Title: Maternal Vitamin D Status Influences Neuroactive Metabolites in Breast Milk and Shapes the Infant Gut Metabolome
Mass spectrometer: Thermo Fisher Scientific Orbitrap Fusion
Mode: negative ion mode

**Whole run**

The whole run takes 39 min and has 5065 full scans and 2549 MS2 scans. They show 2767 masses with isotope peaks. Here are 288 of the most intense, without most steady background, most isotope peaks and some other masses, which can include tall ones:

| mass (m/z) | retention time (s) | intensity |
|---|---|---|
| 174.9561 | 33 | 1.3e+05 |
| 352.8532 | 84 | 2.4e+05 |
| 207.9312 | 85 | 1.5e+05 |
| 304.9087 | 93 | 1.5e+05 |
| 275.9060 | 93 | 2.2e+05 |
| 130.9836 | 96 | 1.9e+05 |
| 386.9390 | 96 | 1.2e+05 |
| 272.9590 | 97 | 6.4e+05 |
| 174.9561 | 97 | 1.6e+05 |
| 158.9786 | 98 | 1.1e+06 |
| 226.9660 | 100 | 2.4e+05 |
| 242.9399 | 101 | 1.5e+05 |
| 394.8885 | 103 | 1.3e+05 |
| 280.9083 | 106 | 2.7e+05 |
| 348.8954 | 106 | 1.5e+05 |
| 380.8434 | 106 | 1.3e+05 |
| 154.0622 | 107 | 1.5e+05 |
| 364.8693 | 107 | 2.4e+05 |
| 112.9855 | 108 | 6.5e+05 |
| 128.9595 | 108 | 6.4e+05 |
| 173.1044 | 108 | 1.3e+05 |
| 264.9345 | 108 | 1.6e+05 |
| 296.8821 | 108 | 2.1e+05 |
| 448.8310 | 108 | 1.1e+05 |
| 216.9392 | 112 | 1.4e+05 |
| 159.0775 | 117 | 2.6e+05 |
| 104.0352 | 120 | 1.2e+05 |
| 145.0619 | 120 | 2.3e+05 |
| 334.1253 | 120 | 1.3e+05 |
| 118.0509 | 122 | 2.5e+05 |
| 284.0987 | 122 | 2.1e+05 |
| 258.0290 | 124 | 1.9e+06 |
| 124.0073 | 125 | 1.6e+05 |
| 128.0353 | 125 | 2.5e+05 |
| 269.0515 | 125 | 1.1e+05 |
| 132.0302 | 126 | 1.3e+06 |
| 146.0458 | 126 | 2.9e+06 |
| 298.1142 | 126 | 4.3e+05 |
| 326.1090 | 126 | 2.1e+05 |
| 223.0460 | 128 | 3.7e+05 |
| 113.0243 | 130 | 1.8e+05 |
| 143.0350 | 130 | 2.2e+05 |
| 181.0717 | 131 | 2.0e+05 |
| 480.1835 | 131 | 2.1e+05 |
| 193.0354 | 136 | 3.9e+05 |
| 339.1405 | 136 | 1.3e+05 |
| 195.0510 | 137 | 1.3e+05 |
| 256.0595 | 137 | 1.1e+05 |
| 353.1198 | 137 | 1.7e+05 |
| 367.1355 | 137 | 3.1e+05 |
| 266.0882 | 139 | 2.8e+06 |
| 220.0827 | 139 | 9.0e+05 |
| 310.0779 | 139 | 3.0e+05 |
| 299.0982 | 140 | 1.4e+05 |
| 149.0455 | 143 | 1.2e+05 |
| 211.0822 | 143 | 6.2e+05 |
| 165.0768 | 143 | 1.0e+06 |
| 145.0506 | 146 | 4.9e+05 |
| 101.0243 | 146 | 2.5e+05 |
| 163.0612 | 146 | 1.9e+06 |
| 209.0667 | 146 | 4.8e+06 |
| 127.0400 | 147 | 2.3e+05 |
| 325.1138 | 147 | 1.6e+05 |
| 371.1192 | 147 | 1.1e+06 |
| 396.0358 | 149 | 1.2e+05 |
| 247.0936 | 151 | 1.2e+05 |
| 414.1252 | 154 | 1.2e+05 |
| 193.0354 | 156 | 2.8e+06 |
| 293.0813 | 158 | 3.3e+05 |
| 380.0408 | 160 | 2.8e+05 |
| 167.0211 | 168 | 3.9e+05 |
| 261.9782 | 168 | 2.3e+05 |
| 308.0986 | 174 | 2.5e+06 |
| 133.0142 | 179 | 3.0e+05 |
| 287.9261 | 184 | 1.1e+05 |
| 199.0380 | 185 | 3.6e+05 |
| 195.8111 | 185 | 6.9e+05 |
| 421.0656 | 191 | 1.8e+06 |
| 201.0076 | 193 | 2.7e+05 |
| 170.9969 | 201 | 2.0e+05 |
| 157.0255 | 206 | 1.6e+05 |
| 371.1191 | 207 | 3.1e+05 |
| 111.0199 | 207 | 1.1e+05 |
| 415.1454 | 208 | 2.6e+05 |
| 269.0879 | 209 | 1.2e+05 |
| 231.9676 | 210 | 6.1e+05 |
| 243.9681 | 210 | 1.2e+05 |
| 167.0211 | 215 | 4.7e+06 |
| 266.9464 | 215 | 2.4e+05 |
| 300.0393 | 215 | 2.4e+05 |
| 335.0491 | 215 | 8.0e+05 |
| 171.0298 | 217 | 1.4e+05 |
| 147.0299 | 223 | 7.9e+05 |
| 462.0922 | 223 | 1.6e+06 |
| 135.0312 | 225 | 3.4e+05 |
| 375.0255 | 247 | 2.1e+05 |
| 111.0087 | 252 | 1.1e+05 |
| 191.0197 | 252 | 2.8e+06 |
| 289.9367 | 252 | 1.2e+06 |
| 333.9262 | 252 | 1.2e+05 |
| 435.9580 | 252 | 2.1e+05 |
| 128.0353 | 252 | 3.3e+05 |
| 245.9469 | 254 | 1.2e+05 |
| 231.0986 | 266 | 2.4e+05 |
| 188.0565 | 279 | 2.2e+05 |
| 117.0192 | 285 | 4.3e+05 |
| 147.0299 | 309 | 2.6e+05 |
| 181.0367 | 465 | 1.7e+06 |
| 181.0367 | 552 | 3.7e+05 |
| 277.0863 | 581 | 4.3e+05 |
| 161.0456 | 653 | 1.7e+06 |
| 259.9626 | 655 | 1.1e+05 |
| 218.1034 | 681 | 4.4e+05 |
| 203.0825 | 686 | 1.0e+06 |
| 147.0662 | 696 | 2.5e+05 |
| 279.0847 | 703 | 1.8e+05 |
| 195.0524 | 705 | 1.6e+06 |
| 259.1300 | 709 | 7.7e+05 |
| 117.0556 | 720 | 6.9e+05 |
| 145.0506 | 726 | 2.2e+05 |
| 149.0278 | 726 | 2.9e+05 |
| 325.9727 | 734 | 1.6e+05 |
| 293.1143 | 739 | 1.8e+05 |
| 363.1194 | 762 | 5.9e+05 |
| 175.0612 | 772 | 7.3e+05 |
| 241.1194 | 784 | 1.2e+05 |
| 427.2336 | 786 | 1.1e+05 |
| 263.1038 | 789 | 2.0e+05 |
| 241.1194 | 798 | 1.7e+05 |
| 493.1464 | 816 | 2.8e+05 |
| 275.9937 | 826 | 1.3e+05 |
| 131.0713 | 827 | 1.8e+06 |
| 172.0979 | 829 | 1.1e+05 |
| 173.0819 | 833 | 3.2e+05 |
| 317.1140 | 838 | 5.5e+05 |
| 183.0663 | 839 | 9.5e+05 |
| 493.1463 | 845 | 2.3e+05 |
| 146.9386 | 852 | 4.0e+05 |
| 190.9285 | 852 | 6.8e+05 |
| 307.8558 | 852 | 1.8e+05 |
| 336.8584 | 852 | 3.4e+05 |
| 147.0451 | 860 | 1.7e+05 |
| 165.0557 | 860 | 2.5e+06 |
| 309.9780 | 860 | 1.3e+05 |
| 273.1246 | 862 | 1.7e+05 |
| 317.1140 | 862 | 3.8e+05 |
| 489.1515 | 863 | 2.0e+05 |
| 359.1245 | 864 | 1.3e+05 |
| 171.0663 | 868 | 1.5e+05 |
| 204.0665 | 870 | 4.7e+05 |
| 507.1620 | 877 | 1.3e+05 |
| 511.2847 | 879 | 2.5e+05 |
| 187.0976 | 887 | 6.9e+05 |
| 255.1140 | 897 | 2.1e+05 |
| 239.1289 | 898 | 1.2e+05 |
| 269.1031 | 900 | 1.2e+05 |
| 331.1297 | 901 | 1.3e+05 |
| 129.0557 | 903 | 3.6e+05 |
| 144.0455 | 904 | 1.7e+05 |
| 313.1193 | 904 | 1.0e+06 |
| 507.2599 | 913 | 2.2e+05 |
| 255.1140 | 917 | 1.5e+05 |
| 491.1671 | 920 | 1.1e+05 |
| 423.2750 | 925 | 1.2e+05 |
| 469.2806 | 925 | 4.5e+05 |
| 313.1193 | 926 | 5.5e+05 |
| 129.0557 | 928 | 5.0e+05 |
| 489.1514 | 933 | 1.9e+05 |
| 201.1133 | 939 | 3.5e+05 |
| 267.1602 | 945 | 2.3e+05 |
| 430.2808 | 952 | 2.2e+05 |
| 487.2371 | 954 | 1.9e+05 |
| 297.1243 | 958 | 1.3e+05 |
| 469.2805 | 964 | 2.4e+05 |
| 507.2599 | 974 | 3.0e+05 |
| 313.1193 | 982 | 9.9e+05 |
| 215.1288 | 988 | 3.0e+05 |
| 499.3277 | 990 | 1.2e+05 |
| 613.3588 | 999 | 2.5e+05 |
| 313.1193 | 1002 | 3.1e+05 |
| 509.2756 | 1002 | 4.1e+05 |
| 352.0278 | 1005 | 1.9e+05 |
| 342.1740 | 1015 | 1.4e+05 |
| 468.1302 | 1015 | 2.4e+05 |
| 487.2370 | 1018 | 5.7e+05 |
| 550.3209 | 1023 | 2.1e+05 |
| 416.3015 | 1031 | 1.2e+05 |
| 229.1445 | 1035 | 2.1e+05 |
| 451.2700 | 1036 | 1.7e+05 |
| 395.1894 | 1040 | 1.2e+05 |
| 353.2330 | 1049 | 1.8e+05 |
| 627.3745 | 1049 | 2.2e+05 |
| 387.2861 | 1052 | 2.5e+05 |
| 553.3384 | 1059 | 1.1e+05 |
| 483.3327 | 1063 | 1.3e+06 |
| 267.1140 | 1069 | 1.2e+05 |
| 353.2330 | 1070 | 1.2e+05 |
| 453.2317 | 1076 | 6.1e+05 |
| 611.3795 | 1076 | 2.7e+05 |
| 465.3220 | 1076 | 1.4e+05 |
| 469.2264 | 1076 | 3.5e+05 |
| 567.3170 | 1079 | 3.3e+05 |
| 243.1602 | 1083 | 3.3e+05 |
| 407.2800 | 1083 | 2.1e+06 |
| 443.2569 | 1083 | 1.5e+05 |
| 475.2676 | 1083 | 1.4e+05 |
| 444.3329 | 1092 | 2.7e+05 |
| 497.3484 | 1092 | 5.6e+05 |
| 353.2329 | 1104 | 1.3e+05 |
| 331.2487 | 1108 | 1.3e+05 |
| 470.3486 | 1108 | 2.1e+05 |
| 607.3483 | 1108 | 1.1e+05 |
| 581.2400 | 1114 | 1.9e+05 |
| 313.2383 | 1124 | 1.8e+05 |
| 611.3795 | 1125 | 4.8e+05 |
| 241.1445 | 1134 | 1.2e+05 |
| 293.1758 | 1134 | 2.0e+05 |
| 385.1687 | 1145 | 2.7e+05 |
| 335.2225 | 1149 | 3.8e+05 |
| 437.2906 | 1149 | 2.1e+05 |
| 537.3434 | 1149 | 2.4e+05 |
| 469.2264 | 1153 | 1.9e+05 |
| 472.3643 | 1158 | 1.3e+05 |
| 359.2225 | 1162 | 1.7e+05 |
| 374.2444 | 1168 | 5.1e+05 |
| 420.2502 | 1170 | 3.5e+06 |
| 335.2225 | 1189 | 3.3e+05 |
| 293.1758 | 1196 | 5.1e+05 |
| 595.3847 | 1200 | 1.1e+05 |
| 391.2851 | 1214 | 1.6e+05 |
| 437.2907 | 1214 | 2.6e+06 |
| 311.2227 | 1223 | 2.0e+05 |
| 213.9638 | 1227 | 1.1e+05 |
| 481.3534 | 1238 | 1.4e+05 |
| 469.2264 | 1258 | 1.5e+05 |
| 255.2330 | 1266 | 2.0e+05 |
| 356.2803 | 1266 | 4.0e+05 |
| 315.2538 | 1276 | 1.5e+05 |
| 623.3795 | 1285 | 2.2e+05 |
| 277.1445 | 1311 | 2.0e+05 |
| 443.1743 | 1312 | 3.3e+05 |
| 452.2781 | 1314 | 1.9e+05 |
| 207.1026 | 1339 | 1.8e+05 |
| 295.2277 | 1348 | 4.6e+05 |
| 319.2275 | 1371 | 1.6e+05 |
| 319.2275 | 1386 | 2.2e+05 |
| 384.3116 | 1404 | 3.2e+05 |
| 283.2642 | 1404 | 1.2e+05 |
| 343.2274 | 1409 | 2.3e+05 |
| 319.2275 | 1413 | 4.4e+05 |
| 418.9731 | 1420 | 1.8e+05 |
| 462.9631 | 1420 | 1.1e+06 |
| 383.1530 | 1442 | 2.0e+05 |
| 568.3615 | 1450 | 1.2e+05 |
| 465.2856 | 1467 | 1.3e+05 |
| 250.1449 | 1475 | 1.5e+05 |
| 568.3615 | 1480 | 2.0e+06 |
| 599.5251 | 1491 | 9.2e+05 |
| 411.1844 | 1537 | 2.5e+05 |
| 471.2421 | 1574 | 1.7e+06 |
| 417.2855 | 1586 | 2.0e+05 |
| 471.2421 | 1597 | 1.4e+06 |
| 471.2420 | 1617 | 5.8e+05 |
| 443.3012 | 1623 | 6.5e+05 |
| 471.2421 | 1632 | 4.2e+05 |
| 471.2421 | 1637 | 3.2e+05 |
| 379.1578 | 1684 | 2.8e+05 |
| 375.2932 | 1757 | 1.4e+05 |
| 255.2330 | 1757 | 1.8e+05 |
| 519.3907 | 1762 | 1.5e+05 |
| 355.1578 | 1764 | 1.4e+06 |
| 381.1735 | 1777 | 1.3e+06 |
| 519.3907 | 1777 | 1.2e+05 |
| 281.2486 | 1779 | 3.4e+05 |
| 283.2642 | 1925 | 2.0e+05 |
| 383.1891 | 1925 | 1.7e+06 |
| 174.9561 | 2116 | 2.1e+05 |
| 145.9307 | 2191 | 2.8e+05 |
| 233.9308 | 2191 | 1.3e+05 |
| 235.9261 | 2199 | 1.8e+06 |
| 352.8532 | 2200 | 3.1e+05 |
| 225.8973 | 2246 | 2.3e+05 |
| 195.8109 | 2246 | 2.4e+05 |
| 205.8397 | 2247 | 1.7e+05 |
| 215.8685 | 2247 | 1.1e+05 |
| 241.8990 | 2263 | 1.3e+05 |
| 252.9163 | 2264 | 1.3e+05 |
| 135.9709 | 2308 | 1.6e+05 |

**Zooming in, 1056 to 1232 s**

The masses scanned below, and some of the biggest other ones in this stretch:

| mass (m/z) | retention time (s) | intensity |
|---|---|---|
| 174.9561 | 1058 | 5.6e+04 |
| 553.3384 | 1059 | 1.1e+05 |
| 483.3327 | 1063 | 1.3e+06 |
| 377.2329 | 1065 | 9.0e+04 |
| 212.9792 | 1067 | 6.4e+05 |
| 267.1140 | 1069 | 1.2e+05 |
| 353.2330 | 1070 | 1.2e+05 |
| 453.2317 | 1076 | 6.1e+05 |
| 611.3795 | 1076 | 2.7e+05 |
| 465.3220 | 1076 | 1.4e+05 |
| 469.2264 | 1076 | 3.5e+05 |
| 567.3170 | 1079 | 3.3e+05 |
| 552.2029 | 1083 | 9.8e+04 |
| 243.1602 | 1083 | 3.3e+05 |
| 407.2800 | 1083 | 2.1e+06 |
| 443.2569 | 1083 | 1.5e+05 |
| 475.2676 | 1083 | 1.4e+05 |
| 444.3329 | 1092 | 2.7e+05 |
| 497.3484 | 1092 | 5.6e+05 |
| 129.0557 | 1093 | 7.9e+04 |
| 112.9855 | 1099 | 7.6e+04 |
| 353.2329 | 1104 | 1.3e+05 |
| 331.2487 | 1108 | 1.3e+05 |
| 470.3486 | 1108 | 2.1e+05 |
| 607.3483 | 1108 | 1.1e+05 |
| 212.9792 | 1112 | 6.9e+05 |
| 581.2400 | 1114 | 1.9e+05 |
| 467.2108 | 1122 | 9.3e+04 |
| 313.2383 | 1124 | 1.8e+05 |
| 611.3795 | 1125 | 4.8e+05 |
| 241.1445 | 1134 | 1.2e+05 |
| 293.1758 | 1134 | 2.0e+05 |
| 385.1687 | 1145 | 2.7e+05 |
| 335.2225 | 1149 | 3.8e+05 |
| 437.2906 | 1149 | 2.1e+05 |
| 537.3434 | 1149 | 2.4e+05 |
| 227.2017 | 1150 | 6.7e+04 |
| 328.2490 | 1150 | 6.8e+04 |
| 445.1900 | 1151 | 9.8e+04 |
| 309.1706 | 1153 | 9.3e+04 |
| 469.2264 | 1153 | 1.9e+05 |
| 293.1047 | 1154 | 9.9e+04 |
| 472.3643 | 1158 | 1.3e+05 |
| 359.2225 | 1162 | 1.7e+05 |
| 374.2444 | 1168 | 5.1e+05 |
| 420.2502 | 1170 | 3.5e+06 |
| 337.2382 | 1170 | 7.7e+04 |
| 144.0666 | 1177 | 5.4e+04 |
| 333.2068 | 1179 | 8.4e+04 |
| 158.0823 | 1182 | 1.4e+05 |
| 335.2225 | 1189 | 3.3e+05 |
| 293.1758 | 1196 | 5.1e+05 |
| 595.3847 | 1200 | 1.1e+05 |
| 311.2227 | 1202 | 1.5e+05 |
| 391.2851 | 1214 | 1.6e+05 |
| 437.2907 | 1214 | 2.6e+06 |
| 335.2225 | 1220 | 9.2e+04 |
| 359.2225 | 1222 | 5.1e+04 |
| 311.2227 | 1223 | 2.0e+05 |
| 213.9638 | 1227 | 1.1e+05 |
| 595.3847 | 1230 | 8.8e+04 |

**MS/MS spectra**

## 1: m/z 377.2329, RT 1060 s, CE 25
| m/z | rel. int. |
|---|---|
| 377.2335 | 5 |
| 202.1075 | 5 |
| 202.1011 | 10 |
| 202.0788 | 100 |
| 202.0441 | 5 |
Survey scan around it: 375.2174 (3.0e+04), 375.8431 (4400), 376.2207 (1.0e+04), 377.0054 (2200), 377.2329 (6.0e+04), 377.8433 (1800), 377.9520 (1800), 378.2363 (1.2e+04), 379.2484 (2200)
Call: Ranked ion formulas (unconfirmed): C22H33O5-, score 0.72. Top candidate: [M-H]- of C22H34O5.

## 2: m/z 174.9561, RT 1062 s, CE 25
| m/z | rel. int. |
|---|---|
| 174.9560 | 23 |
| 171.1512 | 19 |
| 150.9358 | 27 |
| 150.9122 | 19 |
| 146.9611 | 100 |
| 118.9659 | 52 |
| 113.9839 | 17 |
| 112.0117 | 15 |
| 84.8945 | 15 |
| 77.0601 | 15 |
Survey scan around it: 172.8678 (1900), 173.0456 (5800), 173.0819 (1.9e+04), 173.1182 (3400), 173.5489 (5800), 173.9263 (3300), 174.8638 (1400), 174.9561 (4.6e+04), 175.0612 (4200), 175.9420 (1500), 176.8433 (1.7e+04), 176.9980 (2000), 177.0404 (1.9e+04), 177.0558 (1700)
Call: Losses from the precursor: CO to 146.9611.

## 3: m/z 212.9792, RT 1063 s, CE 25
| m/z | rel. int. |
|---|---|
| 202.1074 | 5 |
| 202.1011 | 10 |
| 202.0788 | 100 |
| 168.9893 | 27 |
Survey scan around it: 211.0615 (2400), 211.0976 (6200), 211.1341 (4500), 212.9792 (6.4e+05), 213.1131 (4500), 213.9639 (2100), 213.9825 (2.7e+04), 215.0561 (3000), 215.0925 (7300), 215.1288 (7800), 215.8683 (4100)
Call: Composition C4F7O2-; not identified further. Some main peaks are unassigned, so the spectrum may be mixed.

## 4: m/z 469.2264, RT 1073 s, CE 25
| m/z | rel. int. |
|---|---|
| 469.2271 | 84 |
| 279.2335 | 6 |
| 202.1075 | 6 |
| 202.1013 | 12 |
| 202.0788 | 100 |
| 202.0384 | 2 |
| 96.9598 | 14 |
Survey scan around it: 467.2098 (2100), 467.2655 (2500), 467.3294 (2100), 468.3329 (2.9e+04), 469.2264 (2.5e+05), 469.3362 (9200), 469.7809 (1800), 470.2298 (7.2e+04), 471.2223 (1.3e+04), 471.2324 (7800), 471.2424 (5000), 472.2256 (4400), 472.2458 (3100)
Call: Probably not a sample metabolite as such: magnesium adduct ion, MgC18H36N3O8Na-. Estimated probability 0.50.

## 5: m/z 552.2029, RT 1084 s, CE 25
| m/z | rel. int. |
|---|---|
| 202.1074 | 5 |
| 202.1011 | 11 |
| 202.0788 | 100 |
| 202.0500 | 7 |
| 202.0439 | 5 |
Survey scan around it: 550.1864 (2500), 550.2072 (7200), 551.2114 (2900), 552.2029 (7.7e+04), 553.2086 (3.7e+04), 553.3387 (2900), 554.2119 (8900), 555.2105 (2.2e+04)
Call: Ranked ion formulas (unconfirmed): C31H32F2NO4S-, score 0.31.

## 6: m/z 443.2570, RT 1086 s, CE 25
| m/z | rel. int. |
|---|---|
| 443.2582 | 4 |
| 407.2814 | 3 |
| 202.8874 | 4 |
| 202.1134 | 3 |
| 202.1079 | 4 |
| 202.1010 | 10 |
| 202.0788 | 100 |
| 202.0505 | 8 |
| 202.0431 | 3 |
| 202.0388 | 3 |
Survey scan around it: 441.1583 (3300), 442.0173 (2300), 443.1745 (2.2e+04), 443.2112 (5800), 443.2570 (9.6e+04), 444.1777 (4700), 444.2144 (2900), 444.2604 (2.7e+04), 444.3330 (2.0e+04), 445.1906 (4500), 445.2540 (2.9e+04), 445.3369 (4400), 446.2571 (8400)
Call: Best ion formula, uncertain: C24H40ClO5-. Another ion of the same compound would help confirm this.

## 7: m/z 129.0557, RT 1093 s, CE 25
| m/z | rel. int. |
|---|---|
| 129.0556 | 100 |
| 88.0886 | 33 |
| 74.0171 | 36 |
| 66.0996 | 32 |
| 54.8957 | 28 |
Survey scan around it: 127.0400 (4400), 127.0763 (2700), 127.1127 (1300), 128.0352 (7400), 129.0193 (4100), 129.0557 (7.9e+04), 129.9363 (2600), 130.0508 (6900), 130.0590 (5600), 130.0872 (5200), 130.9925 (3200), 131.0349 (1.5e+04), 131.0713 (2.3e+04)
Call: Best ion formula, uncertain: C6H9O3-.

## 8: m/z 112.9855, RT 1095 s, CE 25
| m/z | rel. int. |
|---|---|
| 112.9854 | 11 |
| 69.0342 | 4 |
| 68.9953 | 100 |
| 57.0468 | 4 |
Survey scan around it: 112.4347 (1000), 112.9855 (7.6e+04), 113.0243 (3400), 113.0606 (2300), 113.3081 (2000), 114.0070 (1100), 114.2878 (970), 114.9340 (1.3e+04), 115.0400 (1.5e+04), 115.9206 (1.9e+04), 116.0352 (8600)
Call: Likely Trifluoroacetic acid, O=C(O)C(F)(F)F (C2HF3O2, [M-H]-). Estimated probability 0.72. Class: Carboxylic acids and derivatives.
Peaks:
68.9953 = CF3- (CO2 lost)
112.9854 = precursor
Possible structures for C2HF3O2 [M-H]- (probability):
0.72 Trifluoroacetic acid, O=C(O)C(F)(F)F
0.03 2,2-difluoro-2-hydroxyacetyl fluoride, O=C(F)C(O)(F)F
0.25 other

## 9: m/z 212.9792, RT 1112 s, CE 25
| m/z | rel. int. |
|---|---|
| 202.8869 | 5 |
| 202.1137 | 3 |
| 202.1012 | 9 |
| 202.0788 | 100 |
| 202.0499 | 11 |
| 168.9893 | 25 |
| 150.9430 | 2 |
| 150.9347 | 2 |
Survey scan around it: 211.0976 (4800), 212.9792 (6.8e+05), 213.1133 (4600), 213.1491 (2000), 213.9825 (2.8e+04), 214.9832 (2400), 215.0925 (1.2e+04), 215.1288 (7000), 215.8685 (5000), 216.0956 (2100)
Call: Composition C4F7O2-; not identified further. Some main peaks are unassigned, so the spectrum may be mixed.

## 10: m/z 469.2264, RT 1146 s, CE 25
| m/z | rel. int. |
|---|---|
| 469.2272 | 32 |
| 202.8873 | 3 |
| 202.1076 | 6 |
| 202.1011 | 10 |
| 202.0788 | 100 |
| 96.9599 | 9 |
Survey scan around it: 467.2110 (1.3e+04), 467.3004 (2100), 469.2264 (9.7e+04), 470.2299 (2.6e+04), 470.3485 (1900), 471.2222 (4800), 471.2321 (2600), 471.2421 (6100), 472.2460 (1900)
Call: Probably not a sample metabolite as such: magnesium adduct ion, MgC18H36N3O8Na-. Estimated probability 0.50.

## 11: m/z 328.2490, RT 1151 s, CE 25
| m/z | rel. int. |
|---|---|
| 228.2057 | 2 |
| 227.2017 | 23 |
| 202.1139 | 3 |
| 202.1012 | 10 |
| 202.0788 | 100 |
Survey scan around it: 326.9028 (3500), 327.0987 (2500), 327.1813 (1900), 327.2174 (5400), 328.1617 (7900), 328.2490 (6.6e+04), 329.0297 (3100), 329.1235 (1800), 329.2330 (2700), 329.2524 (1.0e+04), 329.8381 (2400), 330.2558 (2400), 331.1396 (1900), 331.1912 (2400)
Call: Likely formula C18H35NO4 ([M-H]-, ion C18H34NO4-). Some main peaks are unassigned, so the spectrum may be mixed.

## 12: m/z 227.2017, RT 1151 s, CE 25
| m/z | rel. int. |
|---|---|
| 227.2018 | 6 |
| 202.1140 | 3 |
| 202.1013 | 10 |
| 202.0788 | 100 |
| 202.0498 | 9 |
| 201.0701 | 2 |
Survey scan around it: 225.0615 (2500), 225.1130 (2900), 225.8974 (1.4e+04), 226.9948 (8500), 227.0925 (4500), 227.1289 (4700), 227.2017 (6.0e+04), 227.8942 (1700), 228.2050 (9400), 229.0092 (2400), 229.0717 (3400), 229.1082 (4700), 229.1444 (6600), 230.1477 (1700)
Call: Appears at about the same time as scan 11, which has this ion among its fragments, so it may be a piece broken off in the ion source. Without that clue: Best ion formula, uncertain: C14H27O2-. Some main peaks are unassigned, so the spectrum may be mixed.

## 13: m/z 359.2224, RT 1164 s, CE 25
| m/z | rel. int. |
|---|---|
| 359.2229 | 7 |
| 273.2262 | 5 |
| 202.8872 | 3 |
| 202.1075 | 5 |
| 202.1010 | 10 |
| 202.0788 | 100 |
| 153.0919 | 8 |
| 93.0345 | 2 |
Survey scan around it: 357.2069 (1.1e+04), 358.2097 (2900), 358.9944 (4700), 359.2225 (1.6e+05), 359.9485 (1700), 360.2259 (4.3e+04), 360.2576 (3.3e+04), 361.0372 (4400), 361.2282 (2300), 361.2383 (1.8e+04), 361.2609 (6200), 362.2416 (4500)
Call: Ranked ion formulas (unconfirmed): C22H31O4-, score 0.49.

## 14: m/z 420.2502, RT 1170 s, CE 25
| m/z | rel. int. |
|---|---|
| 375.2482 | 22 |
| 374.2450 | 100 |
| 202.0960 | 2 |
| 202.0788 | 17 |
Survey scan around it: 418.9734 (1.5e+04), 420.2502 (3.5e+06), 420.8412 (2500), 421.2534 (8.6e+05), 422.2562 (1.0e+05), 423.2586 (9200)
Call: Best ion formula, uncertain: C22H34N3O5-. Estimated probability 0.57.
Peaks:
374.2450 = C21H32N3O3- (CH2O2 lost)

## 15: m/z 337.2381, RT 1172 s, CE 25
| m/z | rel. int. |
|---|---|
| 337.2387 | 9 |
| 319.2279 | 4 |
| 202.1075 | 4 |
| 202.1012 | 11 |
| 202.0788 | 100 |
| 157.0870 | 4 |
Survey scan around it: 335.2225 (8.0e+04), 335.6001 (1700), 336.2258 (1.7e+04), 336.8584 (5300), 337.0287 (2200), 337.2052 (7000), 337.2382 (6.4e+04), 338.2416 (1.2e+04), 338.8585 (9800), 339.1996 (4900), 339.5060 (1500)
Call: Best ion formula, uncertain: C20H33O4-. Some main peaks are unassigned, so the spectrum may be mixed.

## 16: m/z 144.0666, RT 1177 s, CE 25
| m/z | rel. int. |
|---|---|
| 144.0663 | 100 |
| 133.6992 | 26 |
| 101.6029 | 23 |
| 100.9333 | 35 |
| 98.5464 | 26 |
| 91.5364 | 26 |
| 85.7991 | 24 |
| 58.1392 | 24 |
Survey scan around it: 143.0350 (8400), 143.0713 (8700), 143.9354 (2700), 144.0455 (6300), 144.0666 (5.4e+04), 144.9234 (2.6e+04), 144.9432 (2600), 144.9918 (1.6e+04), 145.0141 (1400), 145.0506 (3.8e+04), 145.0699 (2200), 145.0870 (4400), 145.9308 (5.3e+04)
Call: Composition C6H10NO3-; not identified further. This scan alone may not settle the call. Some main peaks are unassigned, so the spectrum may be mixed.

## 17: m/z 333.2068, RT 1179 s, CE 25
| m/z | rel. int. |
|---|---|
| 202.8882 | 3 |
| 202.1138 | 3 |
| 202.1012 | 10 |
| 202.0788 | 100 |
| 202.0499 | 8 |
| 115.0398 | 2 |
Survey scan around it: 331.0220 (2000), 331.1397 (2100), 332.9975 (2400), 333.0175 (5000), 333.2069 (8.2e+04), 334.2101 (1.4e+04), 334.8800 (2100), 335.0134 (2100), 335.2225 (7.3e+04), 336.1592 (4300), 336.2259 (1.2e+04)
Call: Best ion formula, uncertain: C20H29O4-. Some main peaks are unassigned, so the spectrum may be mixed.

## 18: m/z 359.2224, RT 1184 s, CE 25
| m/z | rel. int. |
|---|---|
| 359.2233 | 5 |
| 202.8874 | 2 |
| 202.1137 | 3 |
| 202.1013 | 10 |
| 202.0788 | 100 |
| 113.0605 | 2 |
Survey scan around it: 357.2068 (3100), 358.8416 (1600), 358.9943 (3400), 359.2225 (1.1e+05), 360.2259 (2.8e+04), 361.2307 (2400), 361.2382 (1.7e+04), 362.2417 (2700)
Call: Ranked ion formulas (unconfirmed): C22H31O4-, score 0.31.

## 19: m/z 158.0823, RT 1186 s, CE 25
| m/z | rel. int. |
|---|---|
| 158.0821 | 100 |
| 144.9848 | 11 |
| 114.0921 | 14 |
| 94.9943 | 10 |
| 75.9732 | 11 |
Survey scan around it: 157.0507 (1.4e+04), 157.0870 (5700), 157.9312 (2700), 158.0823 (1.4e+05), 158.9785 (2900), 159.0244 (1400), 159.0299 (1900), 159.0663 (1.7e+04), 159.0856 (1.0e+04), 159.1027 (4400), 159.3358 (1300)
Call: Likely formula C7H13NO3 ([M-H]-, ion C7H12NO3-).

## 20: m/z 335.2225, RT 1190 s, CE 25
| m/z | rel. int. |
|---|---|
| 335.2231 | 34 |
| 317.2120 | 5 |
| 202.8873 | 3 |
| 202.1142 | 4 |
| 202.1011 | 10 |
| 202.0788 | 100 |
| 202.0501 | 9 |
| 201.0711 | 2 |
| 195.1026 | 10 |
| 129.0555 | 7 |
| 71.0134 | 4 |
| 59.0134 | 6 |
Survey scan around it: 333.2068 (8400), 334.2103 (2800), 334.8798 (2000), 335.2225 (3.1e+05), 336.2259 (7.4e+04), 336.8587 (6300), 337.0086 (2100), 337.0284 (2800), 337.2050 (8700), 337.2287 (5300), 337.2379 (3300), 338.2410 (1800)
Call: No confident match or formula.

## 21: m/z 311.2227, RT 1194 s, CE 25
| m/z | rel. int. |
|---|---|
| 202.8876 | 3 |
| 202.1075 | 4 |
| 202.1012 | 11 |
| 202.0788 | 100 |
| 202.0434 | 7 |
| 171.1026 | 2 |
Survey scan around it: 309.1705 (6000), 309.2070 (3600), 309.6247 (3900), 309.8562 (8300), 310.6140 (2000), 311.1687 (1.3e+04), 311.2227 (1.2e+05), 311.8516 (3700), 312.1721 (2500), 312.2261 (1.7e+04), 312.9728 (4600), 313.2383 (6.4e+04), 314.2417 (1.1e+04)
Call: Best ion formula, uncertain: C18H31O4-. Some main peaks are unassigned, so the spectrum may be mixed.

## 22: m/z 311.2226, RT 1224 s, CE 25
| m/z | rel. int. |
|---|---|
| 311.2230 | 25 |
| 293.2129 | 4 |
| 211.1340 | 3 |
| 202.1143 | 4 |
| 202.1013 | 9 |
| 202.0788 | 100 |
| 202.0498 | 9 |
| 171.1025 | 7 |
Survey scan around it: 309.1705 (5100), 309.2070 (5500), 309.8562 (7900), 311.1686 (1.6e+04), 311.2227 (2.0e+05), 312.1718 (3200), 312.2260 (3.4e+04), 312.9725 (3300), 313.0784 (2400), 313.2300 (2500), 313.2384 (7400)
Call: Best ion formula, uncertain: C18H31O4-. Some main peaks are unassigned, so the spectrum may be mixed.

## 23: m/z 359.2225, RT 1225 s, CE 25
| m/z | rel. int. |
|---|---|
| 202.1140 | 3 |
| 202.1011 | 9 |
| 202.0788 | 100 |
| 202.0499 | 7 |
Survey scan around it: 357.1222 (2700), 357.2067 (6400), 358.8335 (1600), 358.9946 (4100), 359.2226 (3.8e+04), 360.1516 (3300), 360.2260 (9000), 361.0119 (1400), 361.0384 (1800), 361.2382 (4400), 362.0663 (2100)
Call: Ranked ion formulas (unconfirmed): C22H31O4-, score 0.29.

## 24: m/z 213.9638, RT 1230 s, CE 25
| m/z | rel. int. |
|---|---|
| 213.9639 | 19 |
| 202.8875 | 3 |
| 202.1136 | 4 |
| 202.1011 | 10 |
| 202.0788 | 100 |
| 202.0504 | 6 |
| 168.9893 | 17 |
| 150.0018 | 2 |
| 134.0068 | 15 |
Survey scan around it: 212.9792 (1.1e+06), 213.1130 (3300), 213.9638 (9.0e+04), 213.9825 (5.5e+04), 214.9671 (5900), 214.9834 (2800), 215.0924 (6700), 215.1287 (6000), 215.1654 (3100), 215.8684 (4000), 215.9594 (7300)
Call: Composition C7H4NO3S2-; not identified further. Some main peaks are unassigned, so the spectrum may be mixed.

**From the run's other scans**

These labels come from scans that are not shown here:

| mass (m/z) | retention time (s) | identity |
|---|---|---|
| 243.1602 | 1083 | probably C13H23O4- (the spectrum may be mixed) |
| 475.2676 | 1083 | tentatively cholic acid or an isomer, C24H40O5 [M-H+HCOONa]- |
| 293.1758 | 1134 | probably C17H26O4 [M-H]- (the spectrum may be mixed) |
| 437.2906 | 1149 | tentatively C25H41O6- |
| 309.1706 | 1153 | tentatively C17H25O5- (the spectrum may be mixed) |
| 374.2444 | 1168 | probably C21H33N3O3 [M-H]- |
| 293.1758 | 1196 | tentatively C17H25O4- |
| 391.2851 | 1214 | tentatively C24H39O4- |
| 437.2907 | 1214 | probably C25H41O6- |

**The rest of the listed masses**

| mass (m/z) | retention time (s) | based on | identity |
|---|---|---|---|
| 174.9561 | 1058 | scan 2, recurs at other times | no label (perhaps background, or a peak's tail) |
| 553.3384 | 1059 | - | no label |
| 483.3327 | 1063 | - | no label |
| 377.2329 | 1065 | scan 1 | no label |
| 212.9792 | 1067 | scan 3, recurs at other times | probably C4F7O2- (the spectrum may be mixed) (perhaps background, or a peak's tail) |
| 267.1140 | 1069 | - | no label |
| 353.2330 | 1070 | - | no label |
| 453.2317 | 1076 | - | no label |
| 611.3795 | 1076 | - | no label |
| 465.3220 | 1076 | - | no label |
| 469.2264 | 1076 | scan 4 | probably a magnesium adduct ion |
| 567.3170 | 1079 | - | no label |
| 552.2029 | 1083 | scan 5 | no label |
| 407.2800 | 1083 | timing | probably [M-H]- of the molecule that gives 475.2676 (tentatively cholic acid or an isomer) |
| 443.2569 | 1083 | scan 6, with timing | probably [M+Cl]- of the molecule that gives 475.2676 (tentatively cholic acid or an isomer) |
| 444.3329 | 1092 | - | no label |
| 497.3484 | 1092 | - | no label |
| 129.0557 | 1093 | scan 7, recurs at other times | tentatively C6H9O3- (perhaps background, or a peak's tail) |
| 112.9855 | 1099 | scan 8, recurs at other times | likely Trifluoroacetic acid, C2HF3O2 [M-H]-, usually a lab contaminant (perhaps background, or a peak's tail) |
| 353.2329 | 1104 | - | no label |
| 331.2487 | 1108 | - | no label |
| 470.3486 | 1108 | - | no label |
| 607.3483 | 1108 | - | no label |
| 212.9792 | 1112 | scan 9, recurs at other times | probably C4F7O2- (the spectrum may be mixed) (perhaps background, or a peak's tail) |
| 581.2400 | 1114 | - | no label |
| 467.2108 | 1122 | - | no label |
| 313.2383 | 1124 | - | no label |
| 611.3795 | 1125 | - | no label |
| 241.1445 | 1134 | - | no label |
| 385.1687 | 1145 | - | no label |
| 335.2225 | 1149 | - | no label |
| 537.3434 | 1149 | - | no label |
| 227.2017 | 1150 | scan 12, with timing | C14H27O2-, probably an in-source fragment of the molecule that gives 328.2490 (C18H35NO4) |
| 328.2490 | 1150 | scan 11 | probably C18H35NO4 [M-H]- (the spectrum may be mixed) |
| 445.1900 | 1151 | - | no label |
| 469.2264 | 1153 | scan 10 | probably a magnesium adduct ion |
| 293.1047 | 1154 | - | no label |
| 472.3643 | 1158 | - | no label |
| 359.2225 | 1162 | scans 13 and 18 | no label |
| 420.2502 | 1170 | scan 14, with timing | probably [M+HCOO]- of the molecule that gives 374.2444 (C21H33N3O3) |
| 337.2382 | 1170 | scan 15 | tentatively C20H33O4- (the spectrum may be mixed) |
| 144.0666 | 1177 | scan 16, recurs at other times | probably C6H10NO3- (the spectrum may be mixed) (perhaps background, or a peak's tail) |
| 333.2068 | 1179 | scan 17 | tentatively C20H29O4- (the spectrum may be mixed) |
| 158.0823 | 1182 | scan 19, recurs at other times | probably C7H13NO3 [M-H]- (perhaps background, or a peak's tail) |
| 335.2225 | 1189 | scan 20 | no label |
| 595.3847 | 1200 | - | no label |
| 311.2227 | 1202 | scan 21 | tentatively C18H31O4- (the spectrum may be mixed) |
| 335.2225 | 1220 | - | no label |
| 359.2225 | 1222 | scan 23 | no label |
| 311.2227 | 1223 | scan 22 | tentatively C18H31O4- (the spectrum may be mixed) |
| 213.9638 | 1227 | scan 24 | probably C7H4NO3S2- (the spectrum may be mixed) |
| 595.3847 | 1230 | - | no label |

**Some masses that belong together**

- At 1083 s, 3 masses probably come from one molecule, tentatively cholic acid or an isomer (C24H40O5): 475.2676 [M-H+HCOONa]-, 407.2800 [M-H]- and 443.2569 [M+Cl]-.
- At 1150 s, 2 masses probably come from one molecule, C18H35NO4: 328.2490 [M-H]- and 227.2017 fragment.
- At 1168 s, 2 masses probably come from one molecule, C21H33N3O3: 374.2444 [M-H]- and 420.2502 [M+HCOO]-.